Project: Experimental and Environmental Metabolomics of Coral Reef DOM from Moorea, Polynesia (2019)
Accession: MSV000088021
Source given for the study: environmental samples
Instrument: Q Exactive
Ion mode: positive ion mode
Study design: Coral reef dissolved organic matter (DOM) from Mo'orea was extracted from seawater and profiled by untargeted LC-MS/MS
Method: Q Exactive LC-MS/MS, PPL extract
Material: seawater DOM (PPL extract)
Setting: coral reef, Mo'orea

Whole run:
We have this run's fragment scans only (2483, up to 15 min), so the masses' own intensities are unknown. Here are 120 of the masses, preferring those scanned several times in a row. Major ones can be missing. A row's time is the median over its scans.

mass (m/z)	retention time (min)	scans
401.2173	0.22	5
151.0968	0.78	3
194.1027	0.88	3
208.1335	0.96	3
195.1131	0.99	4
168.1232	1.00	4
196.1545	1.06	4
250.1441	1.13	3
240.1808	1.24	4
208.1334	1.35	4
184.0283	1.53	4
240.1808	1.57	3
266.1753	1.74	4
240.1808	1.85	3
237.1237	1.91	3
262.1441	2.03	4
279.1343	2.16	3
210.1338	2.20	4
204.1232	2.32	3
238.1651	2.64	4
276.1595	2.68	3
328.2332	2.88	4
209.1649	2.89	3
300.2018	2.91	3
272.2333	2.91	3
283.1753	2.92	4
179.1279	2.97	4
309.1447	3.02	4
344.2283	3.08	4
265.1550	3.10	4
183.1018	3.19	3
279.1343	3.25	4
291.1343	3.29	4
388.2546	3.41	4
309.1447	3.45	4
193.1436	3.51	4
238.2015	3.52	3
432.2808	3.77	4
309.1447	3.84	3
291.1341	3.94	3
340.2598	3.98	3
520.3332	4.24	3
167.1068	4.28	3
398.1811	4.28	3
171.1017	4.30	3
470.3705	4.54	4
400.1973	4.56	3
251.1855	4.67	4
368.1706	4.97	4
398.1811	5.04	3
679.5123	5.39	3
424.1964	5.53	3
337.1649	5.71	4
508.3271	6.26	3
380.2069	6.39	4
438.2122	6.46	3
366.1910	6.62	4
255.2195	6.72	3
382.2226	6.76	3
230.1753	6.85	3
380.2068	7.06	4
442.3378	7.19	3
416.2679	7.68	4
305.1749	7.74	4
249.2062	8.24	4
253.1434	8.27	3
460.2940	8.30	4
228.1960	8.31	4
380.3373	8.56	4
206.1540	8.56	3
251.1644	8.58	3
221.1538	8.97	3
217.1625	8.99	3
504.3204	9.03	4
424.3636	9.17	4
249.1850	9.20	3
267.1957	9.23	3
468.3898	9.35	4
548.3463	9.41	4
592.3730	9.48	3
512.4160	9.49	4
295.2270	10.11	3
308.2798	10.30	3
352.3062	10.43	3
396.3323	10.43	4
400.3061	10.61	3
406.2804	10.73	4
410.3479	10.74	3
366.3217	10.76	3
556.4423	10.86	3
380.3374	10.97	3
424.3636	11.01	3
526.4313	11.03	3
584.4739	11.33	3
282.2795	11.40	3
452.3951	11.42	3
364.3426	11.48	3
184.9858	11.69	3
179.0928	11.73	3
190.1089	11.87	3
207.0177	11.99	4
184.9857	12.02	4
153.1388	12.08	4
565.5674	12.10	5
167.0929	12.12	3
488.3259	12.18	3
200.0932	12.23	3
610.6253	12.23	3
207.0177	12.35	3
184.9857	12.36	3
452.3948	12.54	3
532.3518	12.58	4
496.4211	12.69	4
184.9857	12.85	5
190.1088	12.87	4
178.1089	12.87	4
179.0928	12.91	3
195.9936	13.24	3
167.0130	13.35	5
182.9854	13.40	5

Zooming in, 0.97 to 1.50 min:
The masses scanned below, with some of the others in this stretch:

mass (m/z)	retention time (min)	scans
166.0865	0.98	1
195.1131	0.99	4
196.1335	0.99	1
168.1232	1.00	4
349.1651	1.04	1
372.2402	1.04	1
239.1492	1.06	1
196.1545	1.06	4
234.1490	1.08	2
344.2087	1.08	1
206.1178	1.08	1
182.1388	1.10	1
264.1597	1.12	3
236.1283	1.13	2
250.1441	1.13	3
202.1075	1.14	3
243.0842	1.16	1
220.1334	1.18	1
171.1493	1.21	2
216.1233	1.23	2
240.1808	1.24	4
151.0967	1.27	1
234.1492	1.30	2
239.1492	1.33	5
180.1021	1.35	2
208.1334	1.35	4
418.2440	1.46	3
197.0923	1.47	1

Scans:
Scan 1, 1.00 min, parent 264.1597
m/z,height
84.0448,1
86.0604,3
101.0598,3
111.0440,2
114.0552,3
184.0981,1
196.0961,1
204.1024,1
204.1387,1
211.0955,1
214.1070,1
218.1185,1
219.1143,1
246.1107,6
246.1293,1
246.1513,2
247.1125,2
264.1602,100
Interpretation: C15H22NO3+; most likely C15H21NO3 as [M+H]+. No structure assigned. Estimated probability 0.90.
Possible structures for C15H21NO3 [M+H]+ (probability): Hydroxypethidine, CCOC(=O)C1(c2cccc(O)c2)CCN(C)CC1: 0.06 | 6-oxo-6-(4-propan-2-ylanilino)hexanoic acid, CC(C)c1ccc(NC(=O)CCCCC(=O)O)cc1: 0.05 | COc1c(CCCC(=O)O)ccc2c1CCCN2C: 0.03 | other: 0.86
Peak formulas, by exact mass: 84.0448 C4H6NO+ loss of C11H16O2 | 86.0604 C4H8NO+ loss of C11H14O2 | 101.0598 C5H9O2+ loss of C10H13NO | 111.0440 C6H7O2+ loss of C9H15NO | 114.0552 C5H8NO2+ loss of C10H14O | 196.0961 C10H14NO3+ loss of C5H8 | 204.1024 C12H14NO2+ loss of C3H8O | 204.1387 C13H18NO+ loss of C2H4O2 | 218.1185 C13H16NO2+ loss of C2H6O | 264.1602 C15H22NO3+ precursor

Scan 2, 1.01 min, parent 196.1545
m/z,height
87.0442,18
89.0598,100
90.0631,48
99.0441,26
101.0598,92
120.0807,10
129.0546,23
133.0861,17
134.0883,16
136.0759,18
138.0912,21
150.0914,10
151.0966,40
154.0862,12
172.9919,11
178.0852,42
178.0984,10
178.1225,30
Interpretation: Best ion formula, uncertain: C8H22NO4+. Estimated probability 0.53.
Peak formulas, by exact mass: 87.0442 C4H7O2+ | 89.0598 C4H9O2+ | 99.0441 C5H7O2+ | 101.0598 C5H9O2+ | 133.0861 C6H13O3+ | 151.0966 C6H15O4+ loss of C2H7N

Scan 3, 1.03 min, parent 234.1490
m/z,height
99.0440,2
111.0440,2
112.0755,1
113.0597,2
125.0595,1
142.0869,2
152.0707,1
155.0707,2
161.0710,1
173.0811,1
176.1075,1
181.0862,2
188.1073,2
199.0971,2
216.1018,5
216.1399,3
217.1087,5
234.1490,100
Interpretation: Best ion formula, uncertain: C14H20NO2+.

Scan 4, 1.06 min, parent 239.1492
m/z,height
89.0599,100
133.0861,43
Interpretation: Likely pentaethylene glycol, OCCOCCOCCOCCOCCO (C10H22O6, [M+H]+). Estimated probability 0.88. Class: Organooxygen compounds.
Possible structures for C10H22O6 [M+H]+ (probability): pentaethylene glycol, OCCOCCOCCOCCOCCO: 0.88 | other: 0.12
Peak formulas, by exact mass: 89.0599 C4H9O2+ loss of C6H14O4 | 133.0861 C6H13O3+ loss of C4H10O3

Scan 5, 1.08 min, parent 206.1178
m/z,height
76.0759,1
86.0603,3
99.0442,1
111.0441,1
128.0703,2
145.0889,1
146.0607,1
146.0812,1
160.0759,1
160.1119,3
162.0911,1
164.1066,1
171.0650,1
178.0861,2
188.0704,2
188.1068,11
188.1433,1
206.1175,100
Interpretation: Ion formula C12H16NO2+; adduct and structure open. Estimated probability 0.97.
Peak formulas, by exact mass: 76.0759 C3H10NO+ loss of C9H6O | 86.0603 C4H8NO+ loss of C8H8O | 99.0442 C5H7O2+ loss of C7H9N | 111.0441 C6H7O2+ loss of C6H9N | 128.0703 C6H10NO2+ loss of C6H6 | 146.0607 C9H8NO+ loss of C3H8O | 160.0759 C10H10NO+ loss of C2H6O | 160.1119 C11H14N+ loss of CH2O2 | 162.0911 C10H12NO+ loss of C2H4O | 164.1066 C10H14NO+ loss of C2H2O | 178.0861 C10H12NO2+ loss of C2H4 | 188.1068 C12H14NO+ loss of H2O | 206.1175 C12H16NO2+ precursor

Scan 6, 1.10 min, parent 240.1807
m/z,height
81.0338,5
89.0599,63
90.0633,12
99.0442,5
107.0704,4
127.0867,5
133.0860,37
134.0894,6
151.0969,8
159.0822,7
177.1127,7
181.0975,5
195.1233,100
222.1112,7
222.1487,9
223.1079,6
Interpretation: [M+NH4]+ of C10H22O5; best candidate, uncertain: 3,6,9,12-Tetraoxatetradecan-1-ol, CCOCCOCCOCCOCCO. Estimated probability 0.70. Class: Organooxygen compounds.
Possible structures for C10H22O5 [M+NH4]+ (probability): 3,6,9,12-Tetraoxatetradecan-1-ol, CCOCCOCCOCCOCCO: 0.70 | other: 0.30
Peak formulas, by exact mass: 81.0338 C5H5O+ | 89.0599 C4H9O2+ | 99.0442 C5H7O2+ | 107.0704 C4H11O3+ loss of C6H15NO2 | 151.0969 C6H15O4+ loss of C4H11NO | 177.1127 C8H17O4+ | 195.1233 C8H19O5+ loss of C2H7N

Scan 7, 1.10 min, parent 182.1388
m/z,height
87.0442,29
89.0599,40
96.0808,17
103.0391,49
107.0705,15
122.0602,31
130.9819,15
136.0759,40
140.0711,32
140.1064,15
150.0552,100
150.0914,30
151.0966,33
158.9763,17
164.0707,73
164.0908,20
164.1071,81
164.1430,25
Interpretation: Precursor loses CH5N to 151.0966. By mass alone: 151.0966 C6H15O4+, 107.0705 C4H11O3+.

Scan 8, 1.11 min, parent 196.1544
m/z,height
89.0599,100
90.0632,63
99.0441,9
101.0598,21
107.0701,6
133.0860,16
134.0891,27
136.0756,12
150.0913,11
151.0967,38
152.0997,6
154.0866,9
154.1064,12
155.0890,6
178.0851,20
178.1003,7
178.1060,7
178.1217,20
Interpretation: Best ion formula, uncertain: C8H22NO4+. Estimated probability 0.69.
Possible structures for C8H18O4 [M+NH4]+ (probability): 2-[2-(2-Ethoxyethoxy)ethoxy]ethanol, CCOCCOCCOCCO: 0.34 | other: 0.66
Peak formulas, by exact mass: 89.0599 C4H9O2+ | 99.0441 C5H7O2+ | 101.0598 C5H9O2+ | 107.0701 C4H11O3+ loss of C4H11NO | 133.0860 C6H13O3+ | 151.0967 C6H15O4+ loss of C2H7N

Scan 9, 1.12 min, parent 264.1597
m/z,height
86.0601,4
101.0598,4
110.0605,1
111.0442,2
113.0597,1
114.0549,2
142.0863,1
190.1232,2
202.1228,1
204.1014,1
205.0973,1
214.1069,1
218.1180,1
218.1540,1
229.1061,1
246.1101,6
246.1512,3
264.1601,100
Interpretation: C15H22NO3+; most likely C15H21NO3 as [M+H]+. No structure assigned. Estimated probability 0.78.
Peak formulas, by exact mass: 86.0601 C4H8NO+ loss of C11H14O2 | 101.0598 C5H9O2+ loss of C10H13NO | 110.0605 C6H8NO+ loss of C9H14O2 | 111.0442 C6H7O2+ loss of C9H15NO | 113.0597 C6H9O2+ loss of C9H13NO | 114.0549 C5H8NO2+ loss of C10H14O | 142.0863 C7H12NO2+ loss of C8H10O | 190.1232 C12H16NO+ loss of C3H6O2 | 202.1228 C13H16NO+ loss of C2H6O2 | 204.1014 C12H14NO2+ loss of C3H8O | 218.1180 C13H16NO2+ loss of C2H6O | 218.1540 C14H20NO+ loss of CH2O2 | 264.1601 C15H22NO3+ precursor

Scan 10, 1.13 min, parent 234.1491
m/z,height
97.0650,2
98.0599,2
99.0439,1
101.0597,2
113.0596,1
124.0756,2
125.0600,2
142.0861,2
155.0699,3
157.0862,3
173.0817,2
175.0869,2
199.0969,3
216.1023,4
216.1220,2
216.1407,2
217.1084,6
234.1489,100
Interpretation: Best ion formula, uncertain: C14H20NO2+.

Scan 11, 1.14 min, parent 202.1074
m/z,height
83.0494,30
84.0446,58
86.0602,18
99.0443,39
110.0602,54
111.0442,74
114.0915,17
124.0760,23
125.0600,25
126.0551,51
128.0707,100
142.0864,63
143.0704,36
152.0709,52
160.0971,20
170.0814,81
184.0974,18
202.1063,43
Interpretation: Ion formula C9H16NO4+; adduct and structure open. Estimated probability 1.00.
Peak formulas, by exact mass: 83.0494 C5H7O+ loss of C4H9NO3 | 84.0446 C4H6NO+ loss of C5H10O3 | 86.0602 C4H8NO+ loss of C5H8O3 | 99.0443 C5H7O2+ loss of C4H9NO2 | 110.0602 C6H8NO+ loss of C3H8O3 | 111.0442 C6H7O2+ loss of C3H9NO2 | 114.0915 C6H12NO+ loss of C3H4O3 | 124.0760 C7H10NO+ loss of C2H6O3 | 125.0600 C7H9O2+ loss of C2H7NO2 | 126.0551 C6H8NO2+ loss of C3H8O2 | 128.0707 C6H10NO2+ loss of C3H6O2 | 142.0864 C7H12NO2+ loss of C2H4O2 | 143.0704 C7H11O3+ loss of C2H5NO | 152.0709 C8H10NO2+ | 160.0971 C7H14NO3+ loss of C2H2O | 170.0814 C8H12NO3+ loss of CH4O | 184.0974 C9H14NO3+ loss of H2O | 202.1063 C9H16NO4+ precursor

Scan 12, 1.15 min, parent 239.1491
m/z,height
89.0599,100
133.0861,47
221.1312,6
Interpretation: [M+H]+ of C10H22O6; best candidate, uncertain: pentaethylene glycol, OCCOCCOCCOCCOCCO. Estimated probability 0.54. Class: Organooxygen compounds.
Possible structures for C10H22O6 [M+H]+ (probability): pentaethylene glycol, OCCOCCOCCOCCOCCO: 0.54 | other: 0.46
Peak formulas, by exact mass: 89.0599 C4H9O2+ loss of C6H14O4 | 133.0861 C6H13O3+ loss of C4H10O3

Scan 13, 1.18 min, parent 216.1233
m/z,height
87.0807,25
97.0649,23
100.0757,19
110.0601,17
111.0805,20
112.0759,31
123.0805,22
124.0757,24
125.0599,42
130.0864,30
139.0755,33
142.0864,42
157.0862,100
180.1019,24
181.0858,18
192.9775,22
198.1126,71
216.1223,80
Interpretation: Ion formula C10H18NO4+; adduct and structure open. Estimated probability 1.00.
Peak formulas, by exact mass: 87.0807 C5H11O+ loss of C5H7NO3 | 97.0649 C6H9O+ loss of C4H9NO3 | 100.0757 C5H10NO+ loss of C5H8O3 | 110.0601 C6H8NO+ loss of C4H10O3 | 111.0805 C7H11O+ loss of C3H7NO3 | 112.0759 C6H10NO+ loss of C4H8O3 | 123.0805 C8H11O+ loss of C2H7NO3 | 124.0757 C7H10NO+ loss of C3H8O3 | 125.0599 C7H9O2+ loss of C3H9NO2 | 130.0864 C6H12NO2+ loss of C4H6O2 | 139.0755 C8H11O2+ loss of C2H7NO2 | 142.0864 C7H12NO2+ loss of C3H6O2 | 157.0862 C8H13O3+ loss of C2H5NO | 180.1019 C10H14NO2+ loss of 2 H2O | 181.0858 C10H13O3+ loss of H2O + NH3 | 198.1126 C10H16NO3+ loss of H2O | 216.1223 C10H18NO4+ precursor

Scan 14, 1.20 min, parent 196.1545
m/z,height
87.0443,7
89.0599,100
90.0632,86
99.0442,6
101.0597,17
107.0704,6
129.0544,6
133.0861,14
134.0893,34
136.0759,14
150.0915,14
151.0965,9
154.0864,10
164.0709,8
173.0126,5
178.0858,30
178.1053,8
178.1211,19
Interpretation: Best ion formula, uncertain: C8H22NO4+.

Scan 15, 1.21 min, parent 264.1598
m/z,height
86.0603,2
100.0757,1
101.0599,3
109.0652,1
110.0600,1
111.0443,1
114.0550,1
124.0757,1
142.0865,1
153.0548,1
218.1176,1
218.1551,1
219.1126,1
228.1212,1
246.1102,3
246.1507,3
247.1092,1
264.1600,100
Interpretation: Ion formula C15H22NO3+; adduct and structure open. Estimated probability 0.90.
Peak formulas, by exact mass: 86.0603 C4H8NO+ loss of C11H14O2 | 100.0757 C5H10NO+ loss of C10H12O2 | 101.0599 C5H9O2+ loss of C10H13NO | 109.0652 C7H9O+ loss of C8H13NO2 | 110.0600 C6H8NO+ loss of C9H14O2 | 111.0443 C6H7O2+ loss of C9H15NO | 114.0550 C5H8NO2+ loss of C10H14O | 124.0757 C7H10NO+ loss of C8H12O2 | 142.0865 C7H12NO2+ loss of C8H10O | 153.0548 C8H9O3+ loss of C7H13N | 218.1176 C13H16NO2+ loss of C2H6O | 218.1551 C14H20NO+ loss of CH2O2 | 264.1600 C15H22NO3+ precursor

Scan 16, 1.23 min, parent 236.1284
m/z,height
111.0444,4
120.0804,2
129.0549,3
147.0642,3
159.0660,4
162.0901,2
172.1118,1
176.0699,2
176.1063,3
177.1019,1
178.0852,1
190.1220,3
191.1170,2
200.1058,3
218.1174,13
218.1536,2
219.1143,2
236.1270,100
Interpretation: Ion formula C13H18NO3+; adduct and structure open. A better scan would help confirm this. Estimated probability 0.97.
Peak formulas, by exact mass: 111.0444 C6H7O2+ loss of C7H11NO | 120.0804 C8H10N+ loss of C5H8O3 | 129.0549 C6H9O3+ loss of C7H9N | 172.1118 C12H14N+ loss of CH2O2 + H2O | 176.0699 C10H10NO2+ loss of C3H8O | 176.1063 C11H14NO+ loss of C2H4O2 | 190.1220 C12H16NO+ loss of CH2O2 | 218.1174 C13H16NO2+ loss of H2O | 236.1270 C13H18NO3+ precursor

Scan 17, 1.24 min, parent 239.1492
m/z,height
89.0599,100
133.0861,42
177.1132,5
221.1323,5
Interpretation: Likely pentaethylene glycol, OCCOCCOCCOCCOCCO (C10H22O6, [M+H]+). Estimated probability 0.81. Class: Organooxygen compounds.
Possible structures for C10H22O6 [M+H]+ (probability): pentaethylene glycol, OCCOCCOCCOCCOCCO: 0.81 | other: 0.19
Peak formulas, by exact mass: 89.0599 C4H9O2+ loss of C6H14O4 | 133.0861 C6H13O3+ loss of C4H10O3 | 177.1132 C8H17O4+ loss of C2H6O2

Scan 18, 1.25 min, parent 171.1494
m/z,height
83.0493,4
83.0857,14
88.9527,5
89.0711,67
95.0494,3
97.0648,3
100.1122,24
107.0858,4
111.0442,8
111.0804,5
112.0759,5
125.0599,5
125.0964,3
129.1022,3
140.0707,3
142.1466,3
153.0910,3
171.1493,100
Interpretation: C9H19N2O+; most likely C9H18N2O as [M+H]+. No structure assigned. Estimated probability 0.98.
Peak formulas, by exact mass: 83.0493 C5H7O+ loss of C4H12N2 | 83.0857 C6H11+ loss of C3H8N2O | 89.0711 C3H9N2O+ loss of C6H10 | 97.0648 C6H9O+ loss of C3H10N2 | 100.1122 C6H14N+ loss of C3H5NO | 107.0858 C8H11+ | 111.0804 C7H11O+ loss of C2H8N2 | 112.0759 C6H10NO+ loss of C3H9N | 125.0964 C8H13O+ loss of CH6N2 | 129.1022 C6H13N2O+ loss of C3H6 | 171.1493 C9H19N2O+ precursor

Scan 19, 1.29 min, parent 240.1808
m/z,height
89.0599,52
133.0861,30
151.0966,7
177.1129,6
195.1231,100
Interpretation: Likely 3,6,9,12-Tetraoxatetradecan-1-ol, CCOCCOCCOCCOCCO (C10H22O5, [M+NH4]+). Estimated probability 0.72. Class: Organooxygen compounds.
Possible structures for C10H22O5 [M+NH4]+ (probability): 3,6,9,12-Tetraoxatetradecan-1-ol, CCOCCOCCOCCOCCO: 0.72 | other: 0.28
Peak formulas, by exact mass: 89.0599 C4H9O2+ | 151.0966 C6H15O4+ loss of C4H11NO | 177.1129 C8H17O4+ | 195.1231 C8H19O5+ loss of C2H7N

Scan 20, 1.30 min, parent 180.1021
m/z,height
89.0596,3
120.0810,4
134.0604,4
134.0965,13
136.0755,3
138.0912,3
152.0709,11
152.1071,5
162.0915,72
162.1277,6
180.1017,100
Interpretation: C10H14NO2+; most likely C10H13NO2 as [M+H]+. No structure assigned. Estimated probability 0.75.
Peak formulas, by exact mass: 120.0810 C8H10N+ loss of C2H4O2 | 134.0604 C8H8NO+ loss of C2H6O | 134.0965 C9H12N+ loss of CH2O2 | 136.0755 C8H10NO+ loss of C2H4O | 138.0912 C8H12NO+ loss of C2H2O | 152.0709 C8H10NO2+ loss of C2H4 | 152.1071 C9H14NO+ loss of CO | 162.0915 C10H12NO+ loss of H2O | 180.1017 C10H14NO2+ precursor

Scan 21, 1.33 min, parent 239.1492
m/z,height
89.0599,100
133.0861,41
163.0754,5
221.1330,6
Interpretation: Likely pentaethylene glycol, OCCOCCOCCOCCOCCO (C10H22O6, [M+H]+). Estimated probability 0.86. Class: Organooxygen compounds.
Possible structures for C10H22O6 [M+H]+ (probability): pentaethylene glycol, OCCOCCOCCOCCOCCO: 0.86 | other: 0.14
Peak formulas, by exact mass: 89.0599 C4H9O2+ loss of C6H14O4 | 133.0861 C6H13O3+ loss of C4H10O3

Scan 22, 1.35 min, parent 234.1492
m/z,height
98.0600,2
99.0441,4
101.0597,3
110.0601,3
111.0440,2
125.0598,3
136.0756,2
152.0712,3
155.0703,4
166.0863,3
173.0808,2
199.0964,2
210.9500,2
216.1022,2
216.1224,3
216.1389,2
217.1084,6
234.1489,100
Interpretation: Ion formula C14H20NO2+; adduct and structure open. A better scan would help confirm this. Estimated probability 0.94.
Peak formulas, by exact mass: 98.0600 C5H8NO+ loss of C9H12O | 99.0441 C5H7O2+ loss of C9H13N | 101.0597 C5H9O2+ loss of C9H11N | 110.0601 C6H8NO+ loss of C8H12O | 111.0440 C6H7O2+ loss of C8H13N | 125.0598 C7H9O2+ loss of C7H11N | 136.0756 C8H10NO+ loss of C6H10O | 152.0712 C8H10NO2+ loss of C6H10 | 166.0863 C9H12NO2+ loss of C5H8 | 216.1389 C14H18NO+ loss of H2O | 234.1489 C14H20NO2+ precursor

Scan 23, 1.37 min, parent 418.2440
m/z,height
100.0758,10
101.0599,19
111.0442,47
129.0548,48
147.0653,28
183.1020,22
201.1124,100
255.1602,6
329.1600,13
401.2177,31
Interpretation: Ion formula C20H36NO8+; adduct and structure open. Estimated probability 1.00.
Peak formulas, by exact mass: 101.0599 C5H9O2+ | 111.0442 C6H7O2+ | 129.0548 C6H9O3+ | 147.0653 C6H11O4+ | 183.1020 C10H15O3+ | 201.1124 C10H17O4+ | 255.1602 C14H23O4+ loss of C6H13NO4 | 329.1600 C16H25O7+ loss of C4H11NO | 401.2177 C20H33O8+ loss of NH3

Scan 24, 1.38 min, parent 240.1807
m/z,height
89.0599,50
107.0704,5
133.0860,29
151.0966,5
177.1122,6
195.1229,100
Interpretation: Likely 3,6,9,12-Tetraoxatetradecan-1-ol, CCOCCOCCOCCOCCO (C10H22O5, [M+NH4]+). Estimated probability 0.73. Class: Organooxygen compounds.
Possible structures for C10H22O5 [M+NH4]+ (probability): 3,6,9,12-Tetraoxatetradecan-1-ol, CCOCCOCCOCCOCCO: 0.73 | other: 0.27
Peak formulas, by exact mass: 89.0599 C4H9O2+ | 107.0704 C4H11O3+ loss of C6H15NO2 | 151.0966 C6H15O4+ loss of C4H11NO | 177.1122 C8H17O4+ | 195.1229 C8H19O5+ loss of C2H7N

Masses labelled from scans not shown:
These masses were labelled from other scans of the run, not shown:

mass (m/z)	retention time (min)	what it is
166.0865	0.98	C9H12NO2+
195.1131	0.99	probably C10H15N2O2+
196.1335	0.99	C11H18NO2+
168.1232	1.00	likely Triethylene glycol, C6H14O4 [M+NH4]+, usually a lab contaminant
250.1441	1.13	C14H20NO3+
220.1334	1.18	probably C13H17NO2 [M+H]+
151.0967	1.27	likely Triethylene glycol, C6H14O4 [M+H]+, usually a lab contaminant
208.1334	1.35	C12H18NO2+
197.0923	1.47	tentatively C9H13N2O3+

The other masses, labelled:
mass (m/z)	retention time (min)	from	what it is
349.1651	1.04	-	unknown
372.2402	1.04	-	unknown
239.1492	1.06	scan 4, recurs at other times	likely pentaethylene glycol, C10H22O6 [M+H]+, usually a lab contaminant (perhaps background, or a peak's tail)
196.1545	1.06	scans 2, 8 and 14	tentatively C8H22NO4+
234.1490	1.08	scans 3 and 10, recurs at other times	tentatively C14H20NO2+ (perhaps background, or a peak's tail)
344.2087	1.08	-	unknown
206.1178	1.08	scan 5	C12H16NO2+
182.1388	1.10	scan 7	unknown
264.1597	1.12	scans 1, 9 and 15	probably C15H21NO3 [M+H]+
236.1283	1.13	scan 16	probably C13H18NO3+
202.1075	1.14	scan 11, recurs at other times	C9H16NO4+ (perhaps background, or a peak's tail)
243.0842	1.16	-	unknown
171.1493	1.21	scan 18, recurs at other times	probably C9H18N2O [M+H]+ (perhaps background, or a peak's tail)
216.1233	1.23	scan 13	C10H18NO4+
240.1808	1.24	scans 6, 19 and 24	likely 3,6,9,12-Tetraoxatetradecan-1-ol, C10H22O5 [M+NH4]+, usually a lab contaminant
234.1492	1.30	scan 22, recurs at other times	probably C14H20NO2+ (perhaps background, or a peak's tail)
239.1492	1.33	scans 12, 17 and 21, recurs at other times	likely pentaethylene glycol, C10H22O6 [M+H]+, usually a lab contaminant (perhaps background, or a peak's tail)
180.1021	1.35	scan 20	probably C10H13NO2 [M+H]+
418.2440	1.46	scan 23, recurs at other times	C20H36NO8+ (perhaps background, or a peak's tail)